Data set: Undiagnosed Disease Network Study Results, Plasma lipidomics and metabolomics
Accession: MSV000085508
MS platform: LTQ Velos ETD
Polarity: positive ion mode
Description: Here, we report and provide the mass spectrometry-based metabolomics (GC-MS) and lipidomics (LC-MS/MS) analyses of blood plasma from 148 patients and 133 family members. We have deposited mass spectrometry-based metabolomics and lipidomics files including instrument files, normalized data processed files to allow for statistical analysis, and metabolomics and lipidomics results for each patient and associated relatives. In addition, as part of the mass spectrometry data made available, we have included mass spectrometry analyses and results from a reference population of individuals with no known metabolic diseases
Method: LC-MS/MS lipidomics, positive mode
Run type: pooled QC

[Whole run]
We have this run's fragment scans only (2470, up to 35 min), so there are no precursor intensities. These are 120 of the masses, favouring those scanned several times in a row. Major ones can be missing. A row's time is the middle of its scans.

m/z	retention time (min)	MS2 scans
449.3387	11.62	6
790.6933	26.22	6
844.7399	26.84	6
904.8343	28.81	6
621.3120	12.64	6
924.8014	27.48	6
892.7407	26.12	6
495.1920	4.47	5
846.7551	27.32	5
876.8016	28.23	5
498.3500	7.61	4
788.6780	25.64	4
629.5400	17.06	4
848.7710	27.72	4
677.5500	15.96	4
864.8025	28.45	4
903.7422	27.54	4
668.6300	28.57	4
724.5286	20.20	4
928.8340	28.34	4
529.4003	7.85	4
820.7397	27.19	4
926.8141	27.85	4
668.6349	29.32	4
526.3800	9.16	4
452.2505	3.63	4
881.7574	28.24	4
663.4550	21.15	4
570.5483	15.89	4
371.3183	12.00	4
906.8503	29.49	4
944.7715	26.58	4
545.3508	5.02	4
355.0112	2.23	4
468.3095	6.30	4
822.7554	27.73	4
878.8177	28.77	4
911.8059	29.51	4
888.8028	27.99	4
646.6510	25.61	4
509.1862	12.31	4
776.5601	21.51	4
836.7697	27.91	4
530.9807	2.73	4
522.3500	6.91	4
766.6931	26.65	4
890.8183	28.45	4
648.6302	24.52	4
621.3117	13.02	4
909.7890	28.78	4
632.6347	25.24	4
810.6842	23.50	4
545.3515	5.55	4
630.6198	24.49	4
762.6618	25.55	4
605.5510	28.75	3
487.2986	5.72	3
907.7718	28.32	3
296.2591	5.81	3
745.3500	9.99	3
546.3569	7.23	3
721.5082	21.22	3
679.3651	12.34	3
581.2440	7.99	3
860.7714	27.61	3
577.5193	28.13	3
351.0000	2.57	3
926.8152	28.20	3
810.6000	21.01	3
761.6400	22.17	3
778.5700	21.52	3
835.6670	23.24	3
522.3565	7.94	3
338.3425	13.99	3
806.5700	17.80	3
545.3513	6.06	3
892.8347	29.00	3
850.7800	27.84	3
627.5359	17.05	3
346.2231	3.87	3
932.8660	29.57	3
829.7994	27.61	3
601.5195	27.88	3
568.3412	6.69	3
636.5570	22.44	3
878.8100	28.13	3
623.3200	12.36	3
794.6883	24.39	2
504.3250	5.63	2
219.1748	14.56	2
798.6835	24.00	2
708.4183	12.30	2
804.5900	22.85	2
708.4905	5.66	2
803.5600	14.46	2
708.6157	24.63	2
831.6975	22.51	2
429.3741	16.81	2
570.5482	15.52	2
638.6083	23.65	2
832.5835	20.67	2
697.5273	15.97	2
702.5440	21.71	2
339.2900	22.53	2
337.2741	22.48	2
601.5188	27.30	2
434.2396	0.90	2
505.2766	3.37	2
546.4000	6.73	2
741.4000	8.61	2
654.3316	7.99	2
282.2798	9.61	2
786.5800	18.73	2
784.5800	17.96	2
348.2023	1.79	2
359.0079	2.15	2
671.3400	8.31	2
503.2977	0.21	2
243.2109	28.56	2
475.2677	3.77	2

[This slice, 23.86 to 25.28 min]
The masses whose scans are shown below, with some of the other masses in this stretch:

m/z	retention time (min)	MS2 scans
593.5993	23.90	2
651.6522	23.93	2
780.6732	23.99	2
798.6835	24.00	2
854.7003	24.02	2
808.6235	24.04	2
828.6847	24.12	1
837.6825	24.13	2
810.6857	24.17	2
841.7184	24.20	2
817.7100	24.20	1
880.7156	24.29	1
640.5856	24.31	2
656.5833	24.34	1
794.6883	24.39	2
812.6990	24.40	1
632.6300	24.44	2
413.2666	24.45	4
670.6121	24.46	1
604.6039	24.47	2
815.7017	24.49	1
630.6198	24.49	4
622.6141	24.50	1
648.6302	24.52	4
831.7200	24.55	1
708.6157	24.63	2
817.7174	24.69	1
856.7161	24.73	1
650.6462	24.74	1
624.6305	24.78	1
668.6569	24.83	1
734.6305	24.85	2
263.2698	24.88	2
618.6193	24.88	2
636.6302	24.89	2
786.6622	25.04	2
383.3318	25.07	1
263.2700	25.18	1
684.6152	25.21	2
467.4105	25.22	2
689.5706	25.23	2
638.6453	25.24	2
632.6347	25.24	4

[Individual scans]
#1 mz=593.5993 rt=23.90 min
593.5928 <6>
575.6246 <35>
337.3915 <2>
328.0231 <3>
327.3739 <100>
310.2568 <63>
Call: Ion formula probably C38H77N2O2+. This scan alone may not settle the call.
Fragment ions: m/z 327.3739 C21H47N2+ | m/z 593.5928 precursor

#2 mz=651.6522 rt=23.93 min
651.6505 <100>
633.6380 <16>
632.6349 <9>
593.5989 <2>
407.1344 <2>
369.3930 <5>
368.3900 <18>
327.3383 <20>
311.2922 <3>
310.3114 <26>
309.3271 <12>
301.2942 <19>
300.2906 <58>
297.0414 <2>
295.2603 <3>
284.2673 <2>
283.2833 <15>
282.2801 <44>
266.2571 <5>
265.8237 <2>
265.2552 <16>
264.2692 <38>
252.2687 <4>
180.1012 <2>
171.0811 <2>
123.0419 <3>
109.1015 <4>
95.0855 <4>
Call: Reads as inorganic or metal-containing ion. This scan alone may not settle the call.

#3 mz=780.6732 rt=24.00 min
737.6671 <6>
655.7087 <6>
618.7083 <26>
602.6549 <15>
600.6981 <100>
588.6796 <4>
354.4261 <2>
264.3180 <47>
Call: Ion formula C47H90NO7+; adduct and structure open. This scan alone may not settle the call. Much of the strong signal is not assigned to this ion.

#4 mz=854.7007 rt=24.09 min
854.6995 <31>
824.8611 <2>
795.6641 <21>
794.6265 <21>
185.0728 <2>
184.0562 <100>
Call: Ion formula probably C50H97NO7P+. This scan alone may not settle the call.

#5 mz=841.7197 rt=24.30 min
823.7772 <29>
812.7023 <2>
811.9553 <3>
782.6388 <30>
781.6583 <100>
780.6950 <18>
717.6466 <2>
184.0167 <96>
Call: Ion C49H98N2O6P+, likely [M+H]+ of C49H97N2O6P; structure open. This scan alone may not settle the call.
Fragment ions: m/z 184.0167 C7H7NO3P+ | m/z 781.6583 C46H90N2O5P+

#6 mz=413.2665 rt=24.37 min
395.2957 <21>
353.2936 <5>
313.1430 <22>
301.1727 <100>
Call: Ion formula probably C24H38NaO4+.

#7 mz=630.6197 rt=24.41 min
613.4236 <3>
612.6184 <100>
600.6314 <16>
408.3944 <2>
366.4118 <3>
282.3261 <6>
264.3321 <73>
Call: Ion formula probably C42H80NO2+. This scan alone may not settle the call.

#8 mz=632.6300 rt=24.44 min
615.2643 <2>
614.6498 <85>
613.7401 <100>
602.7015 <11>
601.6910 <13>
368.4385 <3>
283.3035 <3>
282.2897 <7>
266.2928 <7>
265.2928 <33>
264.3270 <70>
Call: Reads as inorganic or metal-containing ion. This scan alone may not settle the call.

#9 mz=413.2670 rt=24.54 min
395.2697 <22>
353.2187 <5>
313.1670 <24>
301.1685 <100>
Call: Ion formula C24H38NaO4+; adduct and structure open. This ion alone may not settle the call.

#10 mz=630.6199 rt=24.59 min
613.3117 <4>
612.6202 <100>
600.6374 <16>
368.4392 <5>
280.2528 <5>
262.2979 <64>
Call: Ion formula probably C42H80NO2+. This scan alone may not settle the call. Much of the strong signal is not assigned to this ion.

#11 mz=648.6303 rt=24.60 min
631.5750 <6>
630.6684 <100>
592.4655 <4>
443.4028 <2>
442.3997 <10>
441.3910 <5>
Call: Ion formula C42H82NO3+; adduct and structure open. This scan alone may not settle the call.

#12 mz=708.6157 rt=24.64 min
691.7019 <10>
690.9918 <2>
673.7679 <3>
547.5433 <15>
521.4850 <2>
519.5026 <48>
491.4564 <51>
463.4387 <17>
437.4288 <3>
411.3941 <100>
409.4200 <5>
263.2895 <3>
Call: Ion formula C43H82NO6+; adduct and structure open. This scan alone may not settle the call.

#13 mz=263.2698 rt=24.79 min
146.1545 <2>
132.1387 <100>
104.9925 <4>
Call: Ion formula probably C14H35N2O2+.
Fragment ions: m/z 132.1387 C7H18NO+

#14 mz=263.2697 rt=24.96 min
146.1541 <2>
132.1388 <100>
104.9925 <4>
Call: Ion formula probably C14H35N2O2+.
Fragment ions: m/z 132.1388 C7H18NO+

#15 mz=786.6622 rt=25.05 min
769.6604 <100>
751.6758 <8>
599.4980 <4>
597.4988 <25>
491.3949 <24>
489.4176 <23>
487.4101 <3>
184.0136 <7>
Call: Ion formula C49H88NO6+; adduct and structure open. This scan alone may not settle the call.
Fragment ions: m/z 489.4176 C28H57O6+ | m/z 769.6604 C49H87NO5+•

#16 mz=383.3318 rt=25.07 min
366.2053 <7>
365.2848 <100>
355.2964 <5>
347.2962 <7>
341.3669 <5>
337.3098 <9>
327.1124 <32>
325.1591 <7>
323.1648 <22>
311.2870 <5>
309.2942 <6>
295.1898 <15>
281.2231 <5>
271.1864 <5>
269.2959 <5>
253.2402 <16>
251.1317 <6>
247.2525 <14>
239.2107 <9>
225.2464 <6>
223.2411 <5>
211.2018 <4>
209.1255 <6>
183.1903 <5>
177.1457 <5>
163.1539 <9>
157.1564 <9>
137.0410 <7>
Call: Ion formula probably C27H43O+. This scan alone may not settle the call.

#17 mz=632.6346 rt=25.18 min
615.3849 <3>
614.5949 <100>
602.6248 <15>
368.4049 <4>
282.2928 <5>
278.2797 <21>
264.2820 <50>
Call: Ion formula probably C42H82NO2+. This scan alone may not settle the call.

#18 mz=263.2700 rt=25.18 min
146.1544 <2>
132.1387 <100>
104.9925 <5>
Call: Ion formula probably C14H35N2O2+.
Fragment ions: m/z 132.1387 C7H18NO+

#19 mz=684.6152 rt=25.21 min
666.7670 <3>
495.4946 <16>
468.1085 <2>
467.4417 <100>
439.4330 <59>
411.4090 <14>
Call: Ion formula C41H82NO6+; adduct and structure open. This scan alone may not settle the call.

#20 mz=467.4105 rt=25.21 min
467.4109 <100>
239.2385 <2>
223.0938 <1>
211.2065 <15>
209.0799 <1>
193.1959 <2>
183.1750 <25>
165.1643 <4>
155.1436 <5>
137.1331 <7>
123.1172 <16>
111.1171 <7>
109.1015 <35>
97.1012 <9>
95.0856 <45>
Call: Ion formula probably C29H55O4+. Class: Glycerolipids.
Fragment ions: m/z 95.0856 C7H11+ | m/z 97.1012 C7H13+ | m/z 109.1015 C8H13+ | m/z 111.1171 C8H15+ | m/z 123.1172 C9H15+ | m/z 137.1331 C10H17+ | m/z 155.1436 C10H19O+ | m/z 165.1643 C12H21+ | m/z 183.1750 C12H23O+ | m/z 193.1959 C14H25+ | m/z 211.2065 C14H27O+ | m/z 467.4109 precursor

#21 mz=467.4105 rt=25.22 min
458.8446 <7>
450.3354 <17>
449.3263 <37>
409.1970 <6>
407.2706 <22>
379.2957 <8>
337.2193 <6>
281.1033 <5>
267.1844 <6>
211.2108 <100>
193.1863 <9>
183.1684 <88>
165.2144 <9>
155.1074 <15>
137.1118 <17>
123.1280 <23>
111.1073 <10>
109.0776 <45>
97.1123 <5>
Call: Ion formula probably C29H55O4+. May be an in-source fragment.

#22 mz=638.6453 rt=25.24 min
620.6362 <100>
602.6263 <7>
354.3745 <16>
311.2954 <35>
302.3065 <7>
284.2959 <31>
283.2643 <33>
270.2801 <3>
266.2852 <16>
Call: Probably Cer 41:0;O2, C41H83NO3, as [M+H]+.
Fragment ions: m/z 266.2852 C18H36N+ | m/z 283.2643 C18H35O2+ | m/z 284.2959 C18H38NO+ | m/z 302.3065 C18H40NO2+ | m/z 311.2954 C20H39O2+ | m/z 354.3745 C23H48NO+ | m/z 602.6263 C41H80NO+ | m/z 620.6362 C41H82NO2+

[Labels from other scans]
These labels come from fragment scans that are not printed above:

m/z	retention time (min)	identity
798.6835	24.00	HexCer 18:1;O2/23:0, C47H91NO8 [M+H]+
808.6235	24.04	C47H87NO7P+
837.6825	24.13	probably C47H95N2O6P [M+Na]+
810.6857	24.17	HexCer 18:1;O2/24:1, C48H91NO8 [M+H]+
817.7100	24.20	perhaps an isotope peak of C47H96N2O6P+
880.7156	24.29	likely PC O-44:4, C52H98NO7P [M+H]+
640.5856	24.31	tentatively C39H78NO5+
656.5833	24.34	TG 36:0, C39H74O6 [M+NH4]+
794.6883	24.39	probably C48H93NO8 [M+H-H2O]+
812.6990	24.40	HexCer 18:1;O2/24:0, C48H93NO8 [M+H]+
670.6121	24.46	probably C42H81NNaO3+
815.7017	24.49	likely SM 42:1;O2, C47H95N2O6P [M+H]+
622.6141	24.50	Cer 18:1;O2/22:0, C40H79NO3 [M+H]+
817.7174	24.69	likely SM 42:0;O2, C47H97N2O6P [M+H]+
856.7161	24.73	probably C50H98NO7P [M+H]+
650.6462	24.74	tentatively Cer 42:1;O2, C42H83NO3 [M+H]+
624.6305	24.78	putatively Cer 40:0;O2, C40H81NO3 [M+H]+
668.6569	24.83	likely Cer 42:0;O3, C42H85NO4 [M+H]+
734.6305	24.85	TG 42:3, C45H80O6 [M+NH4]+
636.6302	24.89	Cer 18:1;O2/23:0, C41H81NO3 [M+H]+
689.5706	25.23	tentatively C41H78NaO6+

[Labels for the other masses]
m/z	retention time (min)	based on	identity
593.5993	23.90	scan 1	tentatively C38H77N2O2+
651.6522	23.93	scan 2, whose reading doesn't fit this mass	unknown
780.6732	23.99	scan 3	probably C47H90NO7+ (the spectrum may be mixed)
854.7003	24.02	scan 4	tentatively C50H97NO7P+
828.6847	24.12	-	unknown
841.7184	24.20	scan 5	probably C49H97N2O6P [M+H]+
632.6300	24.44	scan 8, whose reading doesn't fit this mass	unknown
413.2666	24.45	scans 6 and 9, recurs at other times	tentatively C24H38NaO4+ (perhaps background, or a peak's tail)
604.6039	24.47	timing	probably [M+H-H2O]+ of the molecule that gives 622.6141 (Cer 18:1;O2/22:0)
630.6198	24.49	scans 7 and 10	tentatively C42H80NO2+
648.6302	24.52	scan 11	probably C42H82NO3+
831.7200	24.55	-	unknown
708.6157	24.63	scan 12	probably C43H82NO6+
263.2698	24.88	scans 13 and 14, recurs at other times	tentatively C14H35N2O2+ (perhaps background, or a peak's tail)
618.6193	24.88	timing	probably [M+H-H2O]+ of the molecule that gives 636.6302 (Cer 18:1;O2/23:0)
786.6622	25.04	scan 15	probably C49H88NO6+
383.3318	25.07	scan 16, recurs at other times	tentatively C27H43O+ (perhaps background, or a peak's tail)
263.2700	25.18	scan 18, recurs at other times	tentatively C14H35N2O2+ (perhaps background, or a peak's tail)
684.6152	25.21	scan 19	probably C41H82NO6+
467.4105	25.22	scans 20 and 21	tentatively C29H55O4+
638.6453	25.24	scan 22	likely Cer 41:0;O2, C41H83NO3 [M+H]+
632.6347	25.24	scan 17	tentatively C42H82NO2+

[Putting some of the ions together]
- At 24.50 min, 2 masses probably come from one molecule, Cer 18:1;O2/22:0 (C40H79NO3): 622.6141 [M+H]+ and 604.6039 [M+H-H2O]+.
- At 24.89 min, 2 masses probably come from one molecule, Cer 18:1;O2/23:0 (C41H81NO3): 636.6302 [M+H]+ and 618.6193 [M+H-H2O]+.